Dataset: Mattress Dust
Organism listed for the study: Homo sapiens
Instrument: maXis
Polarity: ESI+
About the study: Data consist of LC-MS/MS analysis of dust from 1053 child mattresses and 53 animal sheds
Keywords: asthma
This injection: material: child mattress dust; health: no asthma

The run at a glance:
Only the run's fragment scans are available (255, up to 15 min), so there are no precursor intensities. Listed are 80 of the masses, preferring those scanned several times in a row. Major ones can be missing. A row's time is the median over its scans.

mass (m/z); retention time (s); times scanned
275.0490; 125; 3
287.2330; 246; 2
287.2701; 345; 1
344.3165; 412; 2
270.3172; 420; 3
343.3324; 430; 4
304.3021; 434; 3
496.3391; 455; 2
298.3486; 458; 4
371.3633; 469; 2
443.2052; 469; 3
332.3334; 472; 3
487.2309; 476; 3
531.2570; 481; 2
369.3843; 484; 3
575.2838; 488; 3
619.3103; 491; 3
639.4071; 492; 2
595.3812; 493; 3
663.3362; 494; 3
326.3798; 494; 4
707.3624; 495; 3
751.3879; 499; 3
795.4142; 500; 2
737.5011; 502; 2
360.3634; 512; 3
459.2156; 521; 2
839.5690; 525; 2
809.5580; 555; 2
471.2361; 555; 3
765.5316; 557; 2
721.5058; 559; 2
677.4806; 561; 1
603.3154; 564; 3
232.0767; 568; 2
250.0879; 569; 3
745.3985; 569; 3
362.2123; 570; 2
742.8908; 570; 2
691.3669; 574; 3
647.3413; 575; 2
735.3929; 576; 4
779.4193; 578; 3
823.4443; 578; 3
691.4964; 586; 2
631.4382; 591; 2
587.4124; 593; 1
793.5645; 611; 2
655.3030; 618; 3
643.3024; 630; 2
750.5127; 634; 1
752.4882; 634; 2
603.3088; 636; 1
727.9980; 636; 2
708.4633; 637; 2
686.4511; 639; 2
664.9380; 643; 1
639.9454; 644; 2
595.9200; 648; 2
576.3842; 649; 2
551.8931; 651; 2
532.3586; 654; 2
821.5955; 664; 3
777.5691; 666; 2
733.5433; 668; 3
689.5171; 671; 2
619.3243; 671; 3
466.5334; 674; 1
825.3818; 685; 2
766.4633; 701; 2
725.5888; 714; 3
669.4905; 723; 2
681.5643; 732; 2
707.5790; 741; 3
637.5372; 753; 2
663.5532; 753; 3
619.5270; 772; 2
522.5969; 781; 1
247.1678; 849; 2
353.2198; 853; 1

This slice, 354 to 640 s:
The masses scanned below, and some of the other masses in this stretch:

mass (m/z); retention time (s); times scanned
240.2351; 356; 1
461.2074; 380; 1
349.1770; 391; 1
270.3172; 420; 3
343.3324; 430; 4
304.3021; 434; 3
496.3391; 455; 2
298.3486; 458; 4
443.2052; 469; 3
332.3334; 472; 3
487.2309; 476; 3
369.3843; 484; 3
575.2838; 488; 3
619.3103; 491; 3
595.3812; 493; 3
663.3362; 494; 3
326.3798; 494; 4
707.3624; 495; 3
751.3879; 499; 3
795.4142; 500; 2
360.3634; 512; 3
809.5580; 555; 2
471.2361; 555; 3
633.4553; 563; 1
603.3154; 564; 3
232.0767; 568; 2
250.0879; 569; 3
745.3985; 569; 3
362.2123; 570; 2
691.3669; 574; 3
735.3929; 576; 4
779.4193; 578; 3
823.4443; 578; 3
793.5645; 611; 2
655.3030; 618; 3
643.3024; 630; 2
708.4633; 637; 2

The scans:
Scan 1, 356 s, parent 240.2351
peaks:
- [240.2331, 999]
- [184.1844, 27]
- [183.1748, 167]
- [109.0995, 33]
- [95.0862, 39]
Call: Ion formula C15H30NO+; adduct and structure open. Confidence 0.91.
Assigned peaks: 240.2331 precursor; 183.1748 C12H23O+ (loss of C3H7N); 109.0995 C8H13+ (loss of C7H17NO); 95.0862 C7H11+ (loss of C8H19NO)

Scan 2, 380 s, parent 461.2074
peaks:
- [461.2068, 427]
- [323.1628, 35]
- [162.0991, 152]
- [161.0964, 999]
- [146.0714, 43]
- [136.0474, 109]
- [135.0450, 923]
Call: C27H29N2O5+; most likely C27H28N2O5 as [M+H]+. No structure assigned. Confidence 0.72.
Assigned peaks: 461.2068 precursor; 161.0964 C11H13O+; 135.0450 C8H7O2+
Candidates for C27H28N2O5 [M+H]+, with the chance of each: COC(=O)c1ccc(NC(=O)c2ccc(C(C)(C)C)cc2)c(NC(=O)c2ccc(OC)cc2)c1 (24%); COC(=O)c1ccc(NC(=O)c2ccc(OC)cc2)c(NC(=O)c2ccc(C(C)(C)C)cc2)c1 (15%); COc1ccc(C(=O)Nc2ccc(C(=O)O)c(C)c2NC(=O)c2ccc(C(C)(C)C)cc2)cc1 (10%); CC(C)(C)c1ccc(C(=O)Nc2ccc(OCC(=O)NCc3ccc4c(c3)OCO4)cc2)cc1 (10%); COc1ccc(C(=O)NC2=C(NC(=O)c3ccc(C(C)(C)C)cc3)C=C(C(=O)O)CC=C2)cc1 (8%); not listed (33%)

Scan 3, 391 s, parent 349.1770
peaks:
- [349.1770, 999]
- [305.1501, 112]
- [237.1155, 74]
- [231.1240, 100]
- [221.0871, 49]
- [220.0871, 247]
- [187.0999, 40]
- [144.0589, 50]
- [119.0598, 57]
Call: Likely c1ccc(Nc2nc(Nc3ccccc3)nc(N3CCOCC3)n2)cc1 (C19H20N6O, [M+H]+). Confidence 0.78.
Assigned peaks: 349.1770 precursor; 305.1501 C17H17N6+ (loss of C2H4O); 237.1155 C14H13N4+ (loss of C5H8N2O); 231.1240 C12H15N4O+ (loss of C7H6N2); 220.0871 C14H10N3+ (loss of C5H11N3O); 119.0598 C7H7N2+
Candidates for C19H20N6O [M+H]+, with the chance of each: c1ccc(Nc2nc(Nc3ccccc3)nc(N3CCOCC3)n2)cc1 (78%); not listed (22%)

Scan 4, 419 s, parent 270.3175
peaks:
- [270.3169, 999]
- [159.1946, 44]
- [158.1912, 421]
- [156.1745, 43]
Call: Ion formula C18H40N+; adduct and structure open. Confidence 0.95.
Assigned peaks: 270.3169 precursor; 158.1912 C10H24N+ (loss of C8H16); 156.1745 C10H22N+ (loss of C8H18)
Candidates for C18H40N [M]+, with the chance of each: Dimethyldioctylammonium, CCCCCCCC[N+](C)(C)CCCCCCCC (47%); not listed (53%)

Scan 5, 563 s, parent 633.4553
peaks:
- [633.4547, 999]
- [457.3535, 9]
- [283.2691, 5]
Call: C32H66NaO10+; most likely C32H66O10 as [M+Na]+. No structure assigned. Another ion of the same compound would help confirm this. Confidence 0.93.
Assigned peaks: 633.4547 precursor; 457.3535 C24H50NaO6+ (loss of C8H16O4)

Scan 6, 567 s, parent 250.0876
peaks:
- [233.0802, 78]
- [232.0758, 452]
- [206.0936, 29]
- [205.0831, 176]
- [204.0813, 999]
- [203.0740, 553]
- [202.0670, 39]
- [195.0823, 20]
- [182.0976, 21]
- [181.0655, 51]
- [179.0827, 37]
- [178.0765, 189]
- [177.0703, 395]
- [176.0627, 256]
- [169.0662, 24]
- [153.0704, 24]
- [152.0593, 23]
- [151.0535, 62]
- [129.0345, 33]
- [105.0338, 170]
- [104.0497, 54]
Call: C16H11NO2, [M+H]+: 2-Cyano-3,3-diphenylacrylic acid or an isomer (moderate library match). c1ccc(C(=C(C#N)C(=O)O)c2ccccc2)cc1.
Assigned peaks: 232.0758 C16H10NO+ (loss of H2O); 204.0813 C15H10N+ (loss of CH2O2); 177.0703 C14H9+ (loss of C2H3NO2); 105.0338 C7H5O+ (loss of C9H7NO)

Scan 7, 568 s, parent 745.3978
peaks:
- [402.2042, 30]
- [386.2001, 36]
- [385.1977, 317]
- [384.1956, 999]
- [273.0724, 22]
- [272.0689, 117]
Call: Ion formula C48H54N2NaO4+; adduct and structure open. Confidence 0.92.

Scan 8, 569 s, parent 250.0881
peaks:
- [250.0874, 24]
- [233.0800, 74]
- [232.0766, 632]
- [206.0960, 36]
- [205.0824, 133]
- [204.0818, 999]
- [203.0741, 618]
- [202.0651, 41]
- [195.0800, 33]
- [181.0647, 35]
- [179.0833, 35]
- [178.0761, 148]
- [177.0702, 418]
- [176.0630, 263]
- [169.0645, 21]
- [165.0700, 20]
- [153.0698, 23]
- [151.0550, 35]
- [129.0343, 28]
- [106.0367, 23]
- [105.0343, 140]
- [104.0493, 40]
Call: Formula C16H11NO2, ion [M+H]+. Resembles 2-Cyano-3,3-diphenylacrylic acid (c1ccccc1C(=C(C#N)C(=O)O)c1ccccc1) but not peak for peak; possibly an isomer.
Assigned peaks: 250.0874 precursor; 232.0766 C16H10NO+ (loss of H2O); 204.0818 C15H10N+ (loss of CH2O2); 177.0702 C14H9+ (loss of C2H3NO2); 105.0343 C7H5O+ (loss of C9H7NO)

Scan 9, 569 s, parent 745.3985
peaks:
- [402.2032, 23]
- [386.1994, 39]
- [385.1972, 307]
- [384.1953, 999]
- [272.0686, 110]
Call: Ion formula C48H54N2NaO4+; adduct and structure open. Confidence 0.92. Likely class: Benzene and substituted derivatives.

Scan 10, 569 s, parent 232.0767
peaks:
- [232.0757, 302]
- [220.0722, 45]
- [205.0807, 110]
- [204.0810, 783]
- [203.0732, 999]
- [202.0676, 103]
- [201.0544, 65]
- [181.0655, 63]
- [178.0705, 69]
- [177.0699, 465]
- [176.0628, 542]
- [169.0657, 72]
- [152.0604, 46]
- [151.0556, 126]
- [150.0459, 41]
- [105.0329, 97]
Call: Comes out with scan 6, and the two masses fit one molecule, C16H11NO2, as [M+H]+ there and [M+H-H2O]+ here. So this ion is probably C16H10NO+.
Assigned peaks: 232.0757 precursor; 204.0810 C15H10N+ (loss of CO); 177.0699 C14H9+ (loss of C2HNO); 151.0556 C12H7+ (loss of C4H3NO); 105.0329 C7H5O+ (loss of C9H5N)

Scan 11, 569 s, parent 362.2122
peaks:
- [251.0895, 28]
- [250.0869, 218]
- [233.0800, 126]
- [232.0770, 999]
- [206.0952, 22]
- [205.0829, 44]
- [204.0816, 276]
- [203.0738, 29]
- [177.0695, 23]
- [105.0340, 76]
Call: [M+H]+ of Octocrylene (C24H27NO2); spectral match. CCCCC(CC)COC(=O)C(C#N)=C(c1ccccc1)c1ccccc1.
Assigned peaks: 250.0869 C16H12NO2+ (*OC(=O)C(C#N)=C(c1ccccc1)c1ccccc1); 232.0770 C16H10NO+ (*C(=O)C(C#N)=C(c1ccccc1)c1ccccc1); 206.0952 C15H12N+ (*C(C#N)=C(c1ccccc1)c1ccccc1); 204.0816 C15H10N+ (*C(C#N)=C(c1ccccc1)c1ccccc1); 177.0695 C14H9+ (loss of C10H19NO2); 105.0340 C7H5O+

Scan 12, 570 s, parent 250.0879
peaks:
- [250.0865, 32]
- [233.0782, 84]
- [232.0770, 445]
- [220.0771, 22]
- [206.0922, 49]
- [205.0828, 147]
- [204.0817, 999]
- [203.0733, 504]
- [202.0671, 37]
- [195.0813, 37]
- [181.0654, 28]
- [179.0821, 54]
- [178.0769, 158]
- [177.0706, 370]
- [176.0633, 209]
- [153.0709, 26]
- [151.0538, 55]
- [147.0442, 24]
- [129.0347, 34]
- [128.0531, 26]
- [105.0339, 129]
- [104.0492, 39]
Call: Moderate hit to 2-Cyano-3,3-diphenylacrylic acid, N#CC(C(=O)O)=C(c1ccccc1)c1ccccc1; C16H11NO2 as [M+H]+. The formula is firmer than the structure.
Assigned peaks: 250.0865 precursor; 232.0770 C16H10NO+ (loss of H2O); 204.0817 C15H10N+ (loss of CH2O2); 177.0706 C14H9+ (loss of C2H3NO2); 151.0538 C12H7+ (loss of C4H5NO2); 105.0339 C7H5O+ (loss of C9H7NO)

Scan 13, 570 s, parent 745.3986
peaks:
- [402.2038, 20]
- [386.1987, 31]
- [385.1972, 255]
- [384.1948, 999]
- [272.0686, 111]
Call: Appears at about the same time as scan 11, and the two masses fit one molecule, C24H27NO2, as [M+H]+ there and [2M+Na]+ here. That would make the ion C48H54N2NaO4+.

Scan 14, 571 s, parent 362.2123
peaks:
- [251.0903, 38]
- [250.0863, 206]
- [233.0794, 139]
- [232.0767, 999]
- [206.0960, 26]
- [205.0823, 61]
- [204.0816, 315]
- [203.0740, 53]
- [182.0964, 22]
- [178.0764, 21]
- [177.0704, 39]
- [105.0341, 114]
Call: [M+H]+, C24H27NO2, CCCCC(CC)COC(=O)C(C#N)=C(c1ccccc1)c1ccccc1, Octocrylene [level 2].
Assigned peaks: 250.0863 C16H12NO2+ (*OC(=O)C(C#N)=C(c1ccccc1)c1ccccc1); 232.0767 C16H10NO+ (*C(=O)C(C#N)=C(c1ccccc1)c1ccccc1); 206.0960 C15H12N+ (*C(C#N)=C(c1ccccc1)c1ccccc1); 204.0816 C15H10N+ (*C(C#N)=C(c1ccccc1)c1ccccc1); 182.0964 C13H12N+ (loss of C11H16O2); 177.0704 C14H9+ (loss of C10H19NO2); 105.0341 C7H5O+

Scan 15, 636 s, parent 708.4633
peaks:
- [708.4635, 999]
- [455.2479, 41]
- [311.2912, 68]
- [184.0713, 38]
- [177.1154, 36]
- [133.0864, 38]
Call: Formula only (level 4): ion C39H67NO8P+; adduct uncertain.
Assigned peaks: 708.4635 precursor; 311.2912 C20H39O2+; 184.0713 C5H15NO4P+

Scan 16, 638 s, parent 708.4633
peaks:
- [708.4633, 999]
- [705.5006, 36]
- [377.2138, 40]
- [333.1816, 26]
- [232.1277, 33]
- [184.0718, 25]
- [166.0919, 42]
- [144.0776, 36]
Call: Level 4: C39H67NO8P+.
Assigned peaks: 708.4633 precursor; 184.0718 C5H15NO4P+

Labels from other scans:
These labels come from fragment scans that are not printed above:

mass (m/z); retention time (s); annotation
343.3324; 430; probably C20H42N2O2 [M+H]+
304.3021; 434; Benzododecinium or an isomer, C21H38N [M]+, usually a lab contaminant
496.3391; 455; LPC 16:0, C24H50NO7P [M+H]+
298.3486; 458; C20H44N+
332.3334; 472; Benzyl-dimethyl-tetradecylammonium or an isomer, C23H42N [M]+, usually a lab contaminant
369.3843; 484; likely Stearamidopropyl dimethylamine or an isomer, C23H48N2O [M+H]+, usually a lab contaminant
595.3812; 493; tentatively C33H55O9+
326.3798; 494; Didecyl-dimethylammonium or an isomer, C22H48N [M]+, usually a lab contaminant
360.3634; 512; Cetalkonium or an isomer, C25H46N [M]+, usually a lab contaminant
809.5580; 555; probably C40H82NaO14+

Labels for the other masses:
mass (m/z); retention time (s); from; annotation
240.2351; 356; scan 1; C15H30NO+
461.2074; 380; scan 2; probably C27H28N2O5 [M+H]+
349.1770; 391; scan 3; likely c1ccc(Nc2nc(Nc3ccccc3)nc(N3CCOCC3)n2)cc1, C19H20N6O [M+H]+, usually a lab contaminant
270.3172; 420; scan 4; C18H40N+
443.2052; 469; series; likely an ethoxylated polymer, one of a series 44.026 Da apart in neutral mass
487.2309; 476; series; likely an ethoxylated polymer, one of a series 44.026 Da apart in neutral mass
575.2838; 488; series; likely an ethoxylated polymer, one of a series 44.026 Da apart in neutral mass
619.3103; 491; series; likely an ethoxylated polymer, one of a series 44.026 Da apart in neutral mass
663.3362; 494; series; likely an ethoxylated polymer, one of a series 44.026 Da apart in neutral mass
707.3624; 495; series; likely an ethoxylated polymer, one of a series 44.026 Da apart in neutral mass
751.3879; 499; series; likely an ethoxylated polymer, one of a series 44.026 Da apart in neutral mass
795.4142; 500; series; likely an ethoxylated polymer, one of a series 44.026 Da apart in neutral mass
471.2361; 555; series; likely an ethoxylated polymer, one of a series 44.026 Da apart in neutral mass
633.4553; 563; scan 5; probably C32H66O10 [M+Na]+
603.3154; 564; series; likely an ethoxylated polymer, one of a series 44.026 Da apart in neutral mass
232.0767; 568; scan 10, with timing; probably [M+H-H2O]+ of the molecule that gives 250.0879 (tentatively 2-Cyano-3,3-diphenylacrylic acid or an isomer)
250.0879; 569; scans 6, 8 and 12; tentatively 2-Cyano-3,3-diphenylacrylic acid or an isomer, C16H11NO2 [M+H]+
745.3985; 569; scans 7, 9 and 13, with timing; probably [2M+Na]+ of the molecule that gives 362.2123 (putatively Octocrylene), usually a lab contaminant
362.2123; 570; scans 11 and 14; putatively Octocrylene, C24H27NO2 [M+H]+, usually a lab contaminant
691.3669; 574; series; likely an ethoxylated polymer, one of a series 44.026 Da apart in neutral mass
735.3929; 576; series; likely an ethoxylated polymer, one of a series 44.026 Da apart in neutral mass
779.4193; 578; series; likely an ethoxylated polymer, one of a series 44.026 Da apart in neutral mass
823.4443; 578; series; likely an ethoxylated polymer, one of a series 44.026 Da apart in neutral mass
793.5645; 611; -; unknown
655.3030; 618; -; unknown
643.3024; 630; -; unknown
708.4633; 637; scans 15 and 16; C39H67NO8P+, in a PEG-type series, so probably a contaminant

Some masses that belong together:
- At 569 s, 2 masses probably come from one molecule, tentatively 2-Cyano-3,3-diphenylacrylic acid or an isomer (C16H11NO2): 250.0879 [M+H]+ and 232.0767 [M+H-H2O]+.
- At 570 s, 2 masses probably come from one molecule, putatively Octocrylene (C24H27NO2), usually a lab contaminant: 362.2123 [M+H]+ and 745.3985 [2M+Na]+.